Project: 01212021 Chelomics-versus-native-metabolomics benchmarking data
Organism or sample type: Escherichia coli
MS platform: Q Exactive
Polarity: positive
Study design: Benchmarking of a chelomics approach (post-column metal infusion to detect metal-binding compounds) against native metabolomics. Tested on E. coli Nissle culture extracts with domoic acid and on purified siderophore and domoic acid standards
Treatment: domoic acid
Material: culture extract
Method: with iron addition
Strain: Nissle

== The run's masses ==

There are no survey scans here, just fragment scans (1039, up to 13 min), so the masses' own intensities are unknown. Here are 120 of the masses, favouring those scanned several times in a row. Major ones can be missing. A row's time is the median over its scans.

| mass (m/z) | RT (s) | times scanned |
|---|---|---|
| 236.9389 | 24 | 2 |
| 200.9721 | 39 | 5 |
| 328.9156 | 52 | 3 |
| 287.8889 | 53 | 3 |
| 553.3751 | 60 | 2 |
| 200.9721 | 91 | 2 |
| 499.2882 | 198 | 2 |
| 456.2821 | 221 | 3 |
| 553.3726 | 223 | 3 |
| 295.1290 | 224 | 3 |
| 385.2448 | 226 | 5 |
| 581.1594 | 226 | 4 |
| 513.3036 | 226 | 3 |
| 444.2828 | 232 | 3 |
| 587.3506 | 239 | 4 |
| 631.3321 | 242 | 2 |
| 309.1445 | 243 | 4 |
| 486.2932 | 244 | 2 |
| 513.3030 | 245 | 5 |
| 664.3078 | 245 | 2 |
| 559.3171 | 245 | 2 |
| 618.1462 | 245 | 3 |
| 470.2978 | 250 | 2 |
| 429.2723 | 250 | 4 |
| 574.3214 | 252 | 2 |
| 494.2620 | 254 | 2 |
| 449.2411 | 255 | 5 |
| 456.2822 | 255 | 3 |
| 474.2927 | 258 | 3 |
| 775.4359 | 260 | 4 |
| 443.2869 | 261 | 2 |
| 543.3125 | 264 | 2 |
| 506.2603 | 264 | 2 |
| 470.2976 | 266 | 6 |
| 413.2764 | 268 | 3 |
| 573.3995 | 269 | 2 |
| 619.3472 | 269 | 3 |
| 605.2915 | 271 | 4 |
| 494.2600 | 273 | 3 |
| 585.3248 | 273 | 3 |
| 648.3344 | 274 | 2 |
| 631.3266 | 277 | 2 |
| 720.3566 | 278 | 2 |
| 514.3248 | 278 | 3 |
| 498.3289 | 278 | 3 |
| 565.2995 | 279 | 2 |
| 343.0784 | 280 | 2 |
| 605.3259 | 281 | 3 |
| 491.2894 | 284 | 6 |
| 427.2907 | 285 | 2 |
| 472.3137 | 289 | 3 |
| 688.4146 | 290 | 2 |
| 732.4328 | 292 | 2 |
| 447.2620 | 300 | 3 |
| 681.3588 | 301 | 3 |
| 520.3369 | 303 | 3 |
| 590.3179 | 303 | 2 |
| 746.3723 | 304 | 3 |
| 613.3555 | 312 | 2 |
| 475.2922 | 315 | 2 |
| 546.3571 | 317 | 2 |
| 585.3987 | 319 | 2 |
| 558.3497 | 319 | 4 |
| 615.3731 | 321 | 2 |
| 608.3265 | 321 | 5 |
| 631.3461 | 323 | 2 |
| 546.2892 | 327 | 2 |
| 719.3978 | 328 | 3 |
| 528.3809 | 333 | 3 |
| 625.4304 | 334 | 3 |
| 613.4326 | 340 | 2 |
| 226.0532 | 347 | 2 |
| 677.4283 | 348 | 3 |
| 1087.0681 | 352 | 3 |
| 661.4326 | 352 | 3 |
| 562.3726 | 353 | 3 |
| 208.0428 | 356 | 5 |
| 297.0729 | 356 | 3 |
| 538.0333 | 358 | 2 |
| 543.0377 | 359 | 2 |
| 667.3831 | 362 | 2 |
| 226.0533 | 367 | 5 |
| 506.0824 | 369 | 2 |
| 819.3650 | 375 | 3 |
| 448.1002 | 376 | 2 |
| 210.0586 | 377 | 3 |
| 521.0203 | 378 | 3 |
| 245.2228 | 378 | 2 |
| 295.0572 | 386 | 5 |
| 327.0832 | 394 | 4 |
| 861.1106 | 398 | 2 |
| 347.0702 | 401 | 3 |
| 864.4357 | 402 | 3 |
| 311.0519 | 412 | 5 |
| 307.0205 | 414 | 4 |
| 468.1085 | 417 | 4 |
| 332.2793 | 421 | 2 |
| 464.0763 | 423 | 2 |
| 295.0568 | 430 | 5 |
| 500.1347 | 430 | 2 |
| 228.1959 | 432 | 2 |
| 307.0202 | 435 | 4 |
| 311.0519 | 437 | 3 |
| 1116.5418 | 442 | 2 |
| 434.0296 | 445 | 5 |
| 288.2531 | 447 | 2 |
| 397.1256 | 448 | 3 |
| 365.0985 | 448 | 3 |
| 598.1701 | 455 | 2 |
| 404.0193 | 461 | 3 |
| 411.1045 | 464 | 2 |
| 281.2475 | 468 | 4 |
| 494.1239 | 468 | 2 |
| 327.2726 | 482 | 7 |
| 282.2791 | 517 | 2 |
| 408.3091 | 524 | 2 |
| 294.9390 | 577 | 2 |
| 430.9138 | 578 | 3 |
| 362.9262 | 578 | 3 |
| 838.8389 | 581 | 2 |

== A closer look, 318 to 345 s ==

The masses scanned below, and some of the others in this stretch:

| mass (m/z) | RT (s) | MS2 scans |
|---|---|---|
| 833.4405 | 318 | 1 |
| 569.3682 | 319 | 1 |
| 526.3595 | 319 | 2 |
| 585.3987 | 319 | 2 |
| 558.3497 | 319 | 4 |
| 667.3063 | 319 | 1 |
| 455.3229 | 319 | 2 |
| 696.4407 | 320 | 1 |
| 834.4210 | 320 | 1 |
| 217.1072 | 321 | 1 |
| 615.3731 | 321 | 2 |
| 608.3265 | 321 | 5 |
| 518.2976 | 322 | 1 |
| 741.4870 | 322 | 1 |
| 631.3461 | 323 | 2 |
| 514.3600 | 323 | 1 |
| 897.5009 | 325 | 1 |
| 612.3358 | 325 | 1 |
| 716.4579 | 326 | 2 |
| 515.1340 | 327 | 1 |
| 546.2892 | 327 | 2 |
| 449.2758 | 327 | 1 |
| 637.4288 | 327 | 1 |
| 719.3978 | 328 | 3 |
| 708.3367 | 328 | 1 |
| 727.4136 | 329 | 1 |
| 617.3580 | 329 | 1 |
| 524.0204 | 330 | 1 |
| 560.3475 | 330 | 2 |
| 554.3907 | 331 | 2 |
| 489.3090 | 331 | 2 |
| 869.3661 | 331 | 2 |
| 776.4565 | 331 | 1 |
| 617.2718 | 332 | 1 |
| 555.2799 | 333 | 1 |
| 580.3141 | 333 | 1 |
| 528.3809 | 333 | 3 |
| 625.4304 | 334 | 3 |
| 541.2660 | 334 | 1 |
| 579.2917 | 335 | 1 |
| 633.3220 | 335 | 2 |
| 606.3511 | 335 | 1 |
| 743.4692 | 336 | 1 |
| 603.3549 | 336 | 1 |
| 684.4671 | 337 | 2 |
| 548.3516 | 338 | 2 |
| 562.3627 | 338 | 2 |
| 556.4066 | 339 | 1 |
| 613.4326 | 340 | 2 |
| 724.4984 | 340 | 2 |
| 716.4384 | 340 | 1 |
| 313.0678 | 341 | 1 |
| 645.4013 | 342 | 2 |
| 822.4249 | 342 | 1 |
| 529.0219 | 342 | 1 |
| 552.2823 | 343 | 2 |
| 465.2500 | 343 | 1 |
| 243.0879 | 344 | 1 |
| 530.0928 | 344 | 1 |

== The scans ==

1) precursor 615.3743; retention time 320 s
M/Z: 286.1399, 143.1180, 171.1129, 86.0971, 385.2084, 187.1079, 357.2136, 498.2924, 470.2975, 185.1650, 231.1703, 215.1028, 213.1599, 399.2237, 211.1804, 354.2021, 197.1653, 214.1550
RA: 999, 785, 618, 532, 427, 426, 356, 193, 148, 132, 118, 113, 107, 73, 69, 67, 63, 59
C28H51N6O9+; most likely C28H50N6O9 as [M+H]+. No structure assigned. Class: Carboxylic acids and derivatives.
Peak assignments:
498.2924 C23H40N5O7+
470.2975 C22H40N5O6+
399.2237 C18H31N4O6+
385.2084 C17H29N4O6+
286.1399 C12H20N3O5+
231.1703 C11H23N2O3+
215.1028 C9H15N2O4+
214.1550 C10H20N3O2+
213.1599 C11H21N2O2+
211.1804 C12H23N2O+
197.1653 C11H21N2O+
187.1079 C8H15N2O3+
185.1650 C10H21N2O+
171.1129 C8H15N2O2+
143.1180 C7H15N2O+
86.0971 C5H12N+

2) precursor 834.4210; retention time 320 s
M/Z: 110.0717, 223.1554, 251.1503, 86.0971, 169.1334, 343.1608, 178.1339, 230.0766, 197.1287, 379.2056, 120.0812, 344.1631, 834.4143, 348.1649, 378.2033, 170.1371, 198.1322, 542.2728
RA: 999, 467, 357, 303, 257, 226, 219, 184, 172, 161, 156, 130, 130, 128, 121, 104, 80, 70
Fragments with one fitting formula: 120.0812 C8H10N+, 110.0717 C5H8N3+, 86.0971 C5H12N+. Commonly read as 120.0812 (phenylalanine immonium), 110.0717 (histidine immonium), though other structures fit.

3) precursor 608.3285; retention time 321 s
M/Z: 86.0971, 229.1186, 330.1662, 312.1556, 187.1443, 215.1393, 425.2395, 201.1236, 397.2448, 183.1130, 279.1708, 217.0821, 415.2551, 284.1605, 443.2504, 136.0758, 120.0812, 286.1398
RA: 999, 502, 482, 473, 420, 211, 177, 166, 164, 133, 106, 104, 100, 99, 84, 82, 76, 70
C29H46N5O9+; most likely C29H45N5O9 as [M+H]+. No structure assigned.
Peak assignments:
443.2504 C20H35N4O7+
425.2395 C20H33N4O6+
415.2551 C19H35N4O6+
330.1662 C14H24N3O6+
312.1556 C14H22N3O5+
286.1398 C12H20N3O5+
284.1605 C13H22N3O4+
279.1708 C15H23N2O3+
229.1186 C10H17N2O4+
217.0821 C8H13N2O5+
215.1393 C10H19N2O3+
201.1236 C9H17N2O3+
187.1443 C9H19N2O2+
183.1130 C9H15N2O2+
136.0758 C8H10NO+
120.0812 C8H10N+
86.0971 C5H12N+

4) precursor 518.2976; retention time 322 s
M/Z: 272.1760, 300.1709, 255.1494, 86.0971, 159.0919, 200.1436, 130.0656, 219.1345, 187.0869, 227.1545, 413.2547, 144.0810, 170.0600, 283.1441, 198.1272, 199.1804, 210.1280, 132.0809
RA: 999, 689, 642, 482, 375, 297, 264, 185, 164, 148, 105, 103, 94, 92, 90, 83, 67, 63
C26H40N5O6+; most likely C26H39N5O6 as [M+H]+. No structure assigned.
Peak assignments:
413.2547 C23H33N4O3+
300.1709 C17H22N3O2+
283.1441 C17H19N2O2+
272.1760 C16H22N3O+
255.1494 C16H19N2O+
227.1545 C15H19N2+
219.1345 C9H19N2O4+
210.1280 C15H16N+
200.1436 C14H18N+
199.1804 C11H23N2O+
187.0869 C11H11N2O+
170.0600 C11H8NO+
159.0919 C10H11N2+
144.0810 C10H10N+
132.0809 C9H10N+
130.0656 C9H8N+
86.0971 C5H12N+

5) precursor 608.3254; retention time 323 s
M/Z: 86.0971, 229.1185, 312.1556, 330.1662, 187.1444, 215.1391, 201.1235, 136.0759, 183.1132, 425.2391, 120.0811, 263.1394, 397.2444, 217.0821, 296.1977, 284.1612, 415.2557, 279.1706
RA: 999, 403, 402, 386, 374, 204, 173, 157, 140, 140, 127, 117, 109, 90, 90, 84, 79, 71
Fragments with one fitting formula: 136.0759 C8H10NO+, 120.0811 C8H10N+, 86.0971 C5H12N+. Commonly read as 136.0759 (tyrosine immonium), 86.0971 (leucine or isoleucine immonium), though other structures fit.

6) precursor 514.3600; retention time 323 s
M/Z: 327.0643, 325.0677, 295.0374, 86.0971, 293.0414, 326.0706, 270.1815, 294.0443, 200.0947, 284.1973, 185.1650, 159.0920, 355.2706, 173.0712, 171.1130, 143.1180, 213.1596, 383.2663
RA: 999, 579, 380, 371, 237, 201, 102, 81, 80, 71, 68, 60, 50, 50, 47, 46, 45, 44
Ion formula C25H48N5O6+; adduct and structure open. This scan alone may not settle the call. Some main peaks are unassigned, so the spectrum may be mixed.

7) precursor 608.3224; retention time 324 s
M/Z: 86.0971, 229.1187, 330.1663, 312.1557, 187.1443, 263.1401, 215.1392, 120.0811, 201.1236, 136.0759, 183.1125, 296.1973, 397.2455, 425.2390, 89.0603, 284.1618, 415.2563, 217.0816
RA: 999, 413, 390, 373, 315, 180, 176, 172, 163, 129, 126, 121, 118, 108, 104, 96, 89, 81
Fragments with one fitting formula: 136.0759 C8H10NO+, 120.0811 C8H10N+, 89.0603 C4H9O2+, 86.0971 C5H12N+. Commonly read as 120.0811 (phenylalanine immonium), 86.0971 (leucine or isoleucine immonium), though other structures fit.

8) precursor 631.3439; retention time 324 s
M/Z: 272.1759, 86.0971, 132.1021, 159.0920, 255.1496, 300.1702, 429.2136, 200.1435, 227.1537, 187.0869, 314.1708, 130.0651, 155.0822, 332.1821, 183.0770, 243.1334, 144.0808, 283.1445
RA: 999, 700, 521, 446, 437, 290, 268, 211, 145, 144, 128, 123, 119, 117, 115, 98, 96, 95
C31H47N6O8+; most likely C31H46N6O8 as [M+H]+. No structure assigned.
Peak assignments:
429.2136 C22H29N4O5+
332.1821 C14H26N3O6+
283.1445 C17H19N2O2+
272.1759 C16H22N3O+
255.1496 C16H19N2O+
200.1435 C14H18N+
187.0869 C11H11N2O+
183.0770 C8H11N2O3+
159.0920 C10H11N2+
155.0822 C7H11N2O2+
144.0808 C10H10N+
132.1021 C6H14NO2+
130.0651 C9H8N+
86.0971 C5H12N+

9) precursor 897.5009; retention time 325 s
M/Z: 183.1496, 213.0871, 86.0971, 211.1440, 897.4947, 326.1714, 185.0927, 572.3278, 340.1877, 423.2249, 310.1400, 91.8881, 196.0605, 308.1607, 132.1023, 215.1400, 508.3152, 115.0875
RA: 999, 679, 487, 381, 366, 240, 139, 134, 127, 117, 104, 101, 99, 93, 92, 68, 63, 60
Fragments with one fitting formula: 132.1023 C6H14NO2+, 115.0875 C5H11N2O+, 86.0971 C5H12N+. Commonly read as 86.0971 (leucine or isoleucine immonium), though other structures fit.

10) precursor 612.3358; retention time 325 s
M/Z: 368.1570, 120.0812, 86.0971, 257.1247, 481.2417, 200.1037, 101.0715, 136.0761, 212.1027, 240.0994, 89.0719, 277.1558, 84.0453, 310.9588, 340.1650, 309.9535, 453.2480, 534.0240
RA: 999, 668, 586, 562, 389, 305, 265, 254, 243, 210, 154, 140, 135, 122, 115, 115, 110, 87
Fragments with one fitting formula: 136.0761 C8H10NO+, 120.0812 C8H10N+, 101.0715 C4H9N2O+, 89.0719 C3H9N2O+, 86.0971 C5H12N+, 84.0453 C4H6NO+. Commonly read as 136.0761 (tyrosine immonium), 120.0812 (phenylalanine immonium), 86.0971 (leucine or isoleucine immonium), though other structures fit.

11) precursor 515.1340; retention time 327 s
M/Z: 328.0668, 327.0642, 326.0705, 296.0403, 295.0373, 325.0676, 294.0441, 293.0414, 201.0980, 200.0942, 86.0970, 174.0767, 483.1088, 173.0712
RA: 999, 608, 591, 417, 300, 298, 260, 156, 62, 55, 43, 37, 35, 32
Candidate ion formulas, none certain: C21H27N2O11S+ 0.09.

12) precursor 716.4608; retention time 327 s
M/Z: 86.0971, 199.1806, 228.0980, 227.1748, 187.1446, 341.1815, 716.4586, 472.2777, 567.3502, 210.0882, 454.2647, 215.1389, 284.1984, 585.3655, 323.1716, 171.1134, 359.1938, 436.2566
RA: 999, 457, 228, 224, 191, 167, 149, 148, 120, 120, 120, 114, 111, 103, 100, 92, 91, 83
Fragments with one fitting formula: 171.1134 C8H15N2O2+, 86.0971 C5H12N+. Commonly read as 86.0971 (leucine or isoleucine immonium), though other structures fit.

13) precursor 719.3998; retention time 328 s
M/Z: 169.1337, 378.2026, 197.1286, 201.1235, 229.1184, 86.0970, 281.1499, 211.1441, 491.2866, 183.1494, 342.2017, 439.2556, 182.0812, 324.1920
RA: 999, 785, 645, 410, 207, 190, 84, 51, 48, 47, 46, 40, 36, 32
C35H55N6O10+; most likely C35H54N6O10 as [M+H]+. No structure assigned. Class: Polypeptides.
Peak assignments:
378.2026 C19H28N3O5+
281.1499 C14H21N2O4+
229.1184 C10H17N2O4+
211.1441 C11H19N2O2+
201.1235 C9H17N2O3+
197.1286 C10H17N2O2+
183.1494 C10H19N2O+
169.1337 C9H17N2O+
86.0970 C5H12N+

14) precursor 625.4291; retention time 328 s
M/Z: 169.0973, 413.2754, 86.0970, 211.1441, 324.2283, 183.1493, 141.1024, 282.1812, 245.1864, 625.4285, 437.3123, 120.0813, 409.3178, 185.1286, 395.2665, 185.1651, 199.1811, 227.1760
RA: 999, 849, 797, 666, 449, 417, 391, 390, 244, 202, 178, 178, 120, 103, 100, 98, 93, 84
C31H57N6O7+; most likely C31H56N6O7 as [M+H]+. No structure assigned.
Peak assignments:
625.4285 C31H57N6O7+ precursor
437.3123 C23H41N4O4+
413.2754 C20H37N4O5+
395.2665 C20H35N4O4+
324.2283 C17H30N3O3+
282.1812 C14H24N3O3+
245.1864 C12H25N2O3+
227.1760 C12H23N2O2+
211.1441 C11H19N2O2+
199.1811 C11H23N2O+
185.1651 C10H21N2O+
185.1286 C9H17N2O2+
183.1493 C10H19N2O+
169.0973 C8H13N2O2+
141.1024 C7H13N2O+
120.0813 C8H10N+
86.0970 C5H12N+

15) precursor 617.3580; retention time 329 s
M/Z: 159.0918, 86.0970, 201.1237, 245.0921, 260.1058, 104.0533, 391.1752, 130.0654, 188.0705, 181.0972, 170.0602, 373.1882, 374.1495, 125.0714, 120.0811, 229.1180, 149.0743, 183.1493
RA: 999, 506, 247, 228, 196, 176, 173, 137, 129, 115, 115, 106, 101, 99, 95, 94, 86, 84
Fragments with one fitting formula: 159.0918 C10H11N2+, 130.0654 C9H8N+, 125.0714 C6H9N2O+, 120.0811 C8H10N+, 86.0970 C5H12N+. Commonly read as 159.0918 (tryptophan immonium), 86.0970 (leucine or isoleucine immonium), though other structures fit.

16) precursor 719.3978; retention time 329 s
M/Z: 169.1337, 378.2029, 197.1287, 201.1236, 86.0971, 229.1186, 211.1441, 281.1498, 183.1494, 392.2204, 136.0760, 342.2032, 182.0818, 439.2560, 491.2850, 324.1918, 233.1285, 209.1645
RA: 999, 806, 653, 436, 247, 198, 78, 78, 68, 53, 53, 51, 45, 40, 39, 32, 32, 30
C35H55N6O10+; most likely C35H54N6O10 as [M+H]+. No structure assigned.
Peak assignments:
378.2029 C19H28N3O5+
342.2032 C16H28N3O5+
281.1498 C14H21N2O4+
229.1186 C10H17N2O4+
211.1441 C11H19N2O2+
201.1236 C9H17N2O3+
197.1287 C10H17N2O2+
183.1494 C10H19N2O+
182.0818 C9H12NO3+
169.1337 C9H17N2O+
136.0760 C8H10NO+
86.0971 C5H12N+

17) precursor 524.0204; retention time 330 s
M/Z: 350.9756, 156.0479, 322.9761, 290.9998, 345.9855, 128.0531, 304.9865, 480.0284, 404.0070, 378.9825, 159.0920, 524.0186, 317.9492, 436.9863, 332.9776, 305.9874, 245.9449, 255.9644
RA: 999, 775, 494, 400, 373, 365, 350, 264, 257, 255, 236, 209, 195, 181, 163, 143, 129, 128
Fragments with one fitting formula: 159.0920 C10H11N2+. Commonly read as 159.0920 (tryptophan immonium), though other structures fit.

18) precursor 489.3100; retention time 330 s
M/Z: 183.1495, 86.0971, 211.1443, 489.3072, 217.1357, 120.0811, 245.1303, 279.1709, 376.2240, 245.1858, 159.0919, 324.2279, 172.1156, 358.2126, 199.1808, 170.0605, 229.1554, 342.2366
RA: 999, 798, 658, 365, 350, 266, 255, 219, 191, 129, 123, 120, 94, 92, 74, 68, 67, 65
C26H41N4O5+; most likely C26H40N4O5 as [M+H]+. No structure assigned. This scan alone may not settle the call.
Peak assignments:
489.3072 C26H41N4O5+ precursor
376.2240 C20H30N3O4+
358.2126 C20H28N3O3+
324.2279 C17H30N3O3+
279.1709 C15H23N2O3+
245.1858 C12H25N2O3+
245.1303 C14H17N2O2+
229.1554 C11H21N2O3+
211.1443 C11H19N2O2+
199.1808 C11H23N2O+
183.1495 C10H19N2O+
170.0605 C11H8NO+
159.0919 C10H11N2+
120.0811 C8H10N+
86.0971 C5H12N+

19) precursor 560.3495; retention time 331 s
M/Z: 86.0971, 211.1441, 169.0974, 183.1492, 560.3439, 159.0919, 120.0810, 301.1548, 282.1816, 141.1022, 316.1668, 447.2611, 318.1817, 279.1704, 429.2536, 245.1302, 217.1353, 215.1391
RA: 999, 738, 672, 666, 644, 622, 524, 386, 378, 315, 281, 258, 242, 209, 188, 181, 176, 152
Fragments with one fitting formula: 159.0919 C10H11N2+, 120.0810 C8H10N+, 86.0971 C5H12N+. Commonly read as 159.0919 (tryptophan immonium), 120.0810 (phenylalanine immonium), 86.0971 (leucine or isoleucine immonium), though other structures fit.

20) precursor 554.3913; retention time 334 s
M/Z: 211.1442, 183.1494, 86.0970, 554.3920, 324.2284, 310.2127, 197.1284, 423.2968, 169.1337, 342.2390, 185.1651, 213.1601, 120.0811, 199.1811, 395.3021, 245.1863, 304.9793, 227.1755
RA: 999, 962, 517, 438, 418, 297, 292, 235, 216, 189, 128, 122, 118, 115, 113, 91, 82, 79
C28H52N5O6+; most likely C28H51N5O6 as [M+H]+. No structure assigned.
Peak assignments:
554.3920 C28H52N5O6+ precursor
423.2968 C22H39N4O4+
395.3021 C21H39N4O3+
342.2390 C17H32N3O4+
324.2284 C17H30N3O3+
310.2127 C16H28N3O3+
245.1863 C12H25N2O3+
227.1755 C12H23N2O2+
213.1601 C11H21N2O2+
211.1442 C11H19N2O2+
199.1811 C11H23N2O+
197.1284 C10H17N2O2+
185.1651 C10H21N2O+
183.1494 C10H19N2O+
169.1337 C9H17N2O+
120.0811 C8H10N+
86.0970 C5H12N+

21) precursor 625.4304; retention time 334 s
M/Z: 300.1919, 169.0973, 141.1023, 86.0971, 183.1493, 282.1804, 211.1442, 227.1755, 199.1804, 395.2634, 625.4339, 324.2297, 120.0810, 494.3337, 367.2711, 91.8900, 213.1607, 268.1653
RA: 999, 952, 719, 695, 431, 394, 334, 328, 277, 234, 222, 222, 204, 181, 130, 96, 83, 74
C31H57N6O7+; most likely C31H56N6O7 as [M+H]+. No structure assigned.
Peak assignments:
625.4339 C31H57N6O7+ precursor
494.3337 C25H44N5O5+
395.2634 C15H35N6O6+
324.2297 C17H30N3O3+
300.1919 C14H26N3O4+
227.1755 C12H23N2O2+
213.1607 C11H21N2O2+
211.1442 C11H19N2O2+
199.1804 C11H23N2O+
183.1493 C10H19N2O+
169.0973 C8H13N2O2+
141.1023 C7H13N2O+
120.0810 C8H10N+
86.0971 C5H12N+

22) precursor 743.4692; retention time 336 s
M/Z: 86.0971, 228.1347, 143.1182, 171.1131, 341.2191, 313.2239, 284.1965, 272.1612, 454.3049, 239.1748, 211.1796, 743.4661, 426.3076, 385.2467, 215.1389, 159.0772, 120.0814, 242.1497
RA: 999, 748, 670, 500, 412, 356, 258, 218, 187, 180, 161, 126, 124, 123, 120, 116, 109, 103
Fragments with one fitting formula: 159.0772 C6H11N2O3+, 143.1182 C7H15N2O+, 120.0814 C8H10N+, 86.0971 C5H12N+. Commonly read as 86.0971 (leucine or isoleucine immonium), though other structures fit.

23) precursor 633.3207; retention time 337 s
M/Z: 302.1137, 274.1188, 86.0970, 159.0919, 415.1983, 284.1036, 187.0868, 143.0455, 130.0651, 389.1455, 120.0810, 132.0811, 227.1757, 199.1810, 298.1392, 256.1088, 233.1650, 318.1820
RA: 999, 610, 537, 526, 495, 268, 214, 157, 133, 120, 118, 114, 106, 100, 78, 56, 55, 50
C30H45N6O9+; most likely C30H44N6O9 as [M+H]+. No structure assigned.
Peak assignments:
389.1455 C18H21N4O6+
318.1820 C17H24N3O3+
302.1137 C15H16N3O4+
284.1036 C15H14N3O3+
274.1188 C14H16N3O3+
256.1088 C14H14N3O2+
233.1650 C14H21N2O+
227.1757 C12H23N2O2+
199.1810 C11H23N2O+
187.0868 C11H11N2O+
159.0919 C10H11N2+
143.0455 C5H7N2O3+
132.0811 C9H10N+
130.0651 C9H8N+
120.0810 C8H10N+
86.0970 C5H12N+

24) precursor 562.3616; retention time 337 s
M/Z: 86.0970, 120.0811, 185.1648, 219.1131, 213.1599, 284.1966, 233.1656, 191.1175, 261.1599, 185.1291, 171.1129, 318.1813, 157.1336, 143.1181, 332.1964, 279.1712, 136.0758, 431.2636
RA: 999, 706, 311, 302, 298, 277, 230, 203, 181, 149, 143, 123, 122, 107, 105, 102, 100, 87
C29H48N5O6+; most likely C29H47N5O6 as [M+H]+. No structure assigned.
Peak assignments:
318.1813 C17H24N3O3+
284.1966 C14H26N3O3+
279.1712 C15H23N2O3+
261.1599 C15H21N2O2+
233.1656 C14H21N2O+
219.1131 C12H15N2O2+
213.1599 C11H21N2O2+
191.1175 C9H13N5+•
185.1648 C10H21N2O+
185.1291 C9H17N2O2+
171.1129 C8H15N2O2+
157.1336 C8H17N2O+
143.1181 C7H15N2O+
136.0758 C8H10NO+
120.0811 C8H10N+
86.0970 C5H12N+

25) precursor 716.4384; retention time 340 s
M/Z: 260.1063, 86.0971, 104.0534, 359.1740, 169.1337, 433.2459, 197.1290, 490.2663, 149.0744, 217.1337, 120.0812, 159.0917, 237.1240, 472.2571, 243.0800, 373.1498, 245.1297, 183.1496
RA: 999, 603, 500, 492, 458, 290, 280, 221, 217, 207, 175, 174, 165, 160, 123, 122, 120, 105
Fragments with one fitting formula: 159.0917 C10H11N2+, 120.0812 C8H10N+, 86.0971 C5H12N+. Commonly read as 159.0917 (tryptophan immonium), 120.0812 (phenylalanine immonium), 86.0971 (leucine or isoleucine immonium), though other structures fit.

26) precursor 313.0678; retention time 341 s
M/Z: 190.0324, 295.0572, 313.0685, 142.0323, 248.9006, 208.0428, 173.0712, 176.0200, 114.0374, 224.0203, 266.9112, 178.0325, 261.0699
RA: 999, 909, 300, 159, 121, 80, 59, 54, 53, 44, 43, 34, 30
C13H17N2O3S2+; most likely C13H16N2O3S2 as [M+H]+. No structure assigned.
Ranked candidates for C13H16N2O3S2 [M+H]+:
18% Oc1ccccc1C1=NC(C2NC(C(O)O)CS2)CS1 (in silico)
82% other
Peak assignments:
313.0685 C13H17N2O3S2+ precursor
295.0572 C13H15N2O2S2+ (H2O lost)
224.0203 C10H10NOS2+ (C3H7NO2 lost)
208.0428 C10H10NO2S+
190.0324 C10H8NOS+
176.0200 C6H10NOS2+
173.0712 C10H9N2O+
142.0323 C6H8NOS+
114.0374 C5H8NS+

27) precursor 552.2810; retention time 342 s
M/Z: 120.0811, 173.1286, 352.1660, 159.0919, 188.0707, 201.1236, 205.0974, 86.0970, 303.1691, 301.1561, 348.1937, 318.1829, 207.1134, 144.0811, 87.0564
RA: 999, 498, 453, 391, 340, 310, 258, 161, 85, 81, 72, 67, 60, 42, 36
C29H38N5O6+; most likely C29H37N5O6 as [M+H]+. No structure assigned.
Peak assignments:
352.1660 C20H22N3O3+
348.1937 C18H26N3O4+
318.1829 C17H24N3O3+
301.1561 C17H21N2O3+
207.1134 C11H15N2O2+
205.0974 C11H13N2O2+
201.1236 C9H17N2O3+
188.0707 C11H10NO2+
173.1286 C8H17N2O2+
159.0919 C10H11N2+
144.0811 C10H10N+
120.0811 C8H10N+
86.0970 C5H12N+

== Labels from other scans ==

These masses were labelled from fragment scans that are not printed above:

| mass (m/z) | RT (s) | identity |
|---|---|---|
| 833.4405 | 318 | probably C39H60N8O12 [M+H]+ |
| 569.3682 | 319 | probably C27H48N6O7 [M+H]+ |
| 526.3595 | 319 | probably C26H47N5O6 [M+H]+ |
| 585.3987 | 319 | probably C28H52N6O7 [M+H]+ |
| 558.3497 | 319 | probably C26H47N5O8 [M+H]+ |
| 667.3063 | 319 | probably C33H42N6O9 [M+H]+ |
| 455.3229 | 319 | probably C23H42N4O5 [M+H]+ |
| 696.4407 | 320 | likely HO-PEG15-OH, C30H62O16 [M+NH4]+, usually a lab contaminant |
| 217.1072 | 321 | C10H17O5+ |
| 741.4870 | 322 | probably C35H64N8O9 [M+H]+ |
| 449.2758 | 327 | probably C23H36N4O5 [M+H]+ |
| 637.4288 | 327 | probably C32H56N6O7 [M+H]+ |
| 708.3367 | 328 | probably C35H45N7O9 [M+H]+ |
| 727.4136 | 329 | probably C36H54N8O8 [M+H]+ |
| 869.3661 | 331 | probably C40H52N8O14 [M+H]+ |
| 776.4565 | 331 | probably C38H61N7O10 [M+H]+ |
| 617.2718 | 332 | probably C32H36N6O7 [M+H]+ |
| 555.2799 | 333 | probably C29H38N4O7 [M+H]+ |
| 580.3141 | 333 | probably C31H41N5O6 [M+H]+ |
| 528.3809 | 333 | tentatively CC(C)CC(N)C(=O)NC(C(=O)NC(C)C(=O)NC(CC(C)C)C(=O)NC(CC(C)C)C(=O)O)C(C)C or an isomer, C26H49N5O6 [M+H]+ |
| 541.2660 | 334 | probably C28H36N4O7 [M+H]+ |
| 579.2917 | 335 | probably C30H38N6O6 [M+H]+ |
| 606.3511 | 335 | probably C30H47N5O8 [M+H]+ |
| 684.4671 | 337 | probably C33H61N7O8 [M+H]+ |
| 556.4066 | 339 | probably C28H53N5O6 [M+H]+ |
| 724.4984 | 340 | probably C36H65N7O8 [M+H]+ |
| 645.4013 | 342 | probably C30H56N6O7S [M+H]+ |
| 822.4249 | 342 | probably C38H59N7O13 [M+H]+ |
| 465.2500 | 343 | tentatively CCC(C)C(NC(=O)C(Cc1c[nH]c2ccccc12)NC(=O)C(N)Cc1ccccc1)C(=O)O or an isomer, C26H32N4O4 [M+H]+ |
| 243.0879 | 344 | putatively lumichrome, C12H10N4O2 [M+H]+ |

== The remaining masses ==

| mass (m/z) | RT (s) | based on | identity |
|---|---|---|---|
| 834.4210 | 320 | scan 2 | unassigned |
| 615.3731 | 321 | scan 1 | probably C28H50N6O9 [M+H]+ |
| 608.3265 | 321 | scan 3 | probably C29H45N5O9 [M+H]+ |
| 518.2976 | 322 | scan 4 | probably C26H39N5O6 [M+H]+ |
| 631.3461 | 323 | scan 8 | probably C31H46N6O8 [M+H]+ |
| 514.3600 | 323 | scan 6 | probably C25H48N5O6+ (the spectrum may be mixed) |
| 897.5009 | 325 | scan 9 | unassigned |
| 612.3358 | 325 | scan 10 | unassigned |
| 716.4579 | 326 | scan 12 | unassigned |
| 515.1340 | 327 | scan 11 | unassigned |
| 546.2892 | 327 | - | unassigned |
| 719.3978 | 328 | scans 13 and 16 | probably C35H54N6O10 [M+H]+ |
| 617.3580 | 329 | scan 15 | unassigned |
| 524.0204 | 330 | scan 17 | unassigned |
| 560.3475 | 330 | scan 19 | unassigned |
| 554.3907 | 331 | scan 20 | probably C28H51N5O6 [M+H]+ |
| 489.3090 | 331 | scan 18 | probably C26H40N4O5 [M+H]+ |
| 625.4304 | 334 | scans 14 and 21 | probably C31H56N6O7 [M+H]+ |
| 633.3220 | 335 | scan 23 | probably C30H44N6O9 [M+H]+ |
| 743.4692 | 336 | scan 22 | unassigned |
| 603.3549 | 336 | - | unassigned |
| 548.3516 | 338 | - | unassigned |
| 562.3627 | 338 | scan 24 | probably C29H47N5O6 [M+H]+ |
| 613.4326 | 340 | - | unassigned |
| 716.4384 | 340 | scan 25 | unassigned |
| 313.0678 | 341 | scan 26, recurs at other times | probably C13H16N2O3S2 [M+H]+ (perhaps background, or a peak's tail) |
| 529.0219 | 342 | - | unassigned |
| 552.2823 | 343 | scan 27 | probably C29H37N5O6 [M+H]+ |
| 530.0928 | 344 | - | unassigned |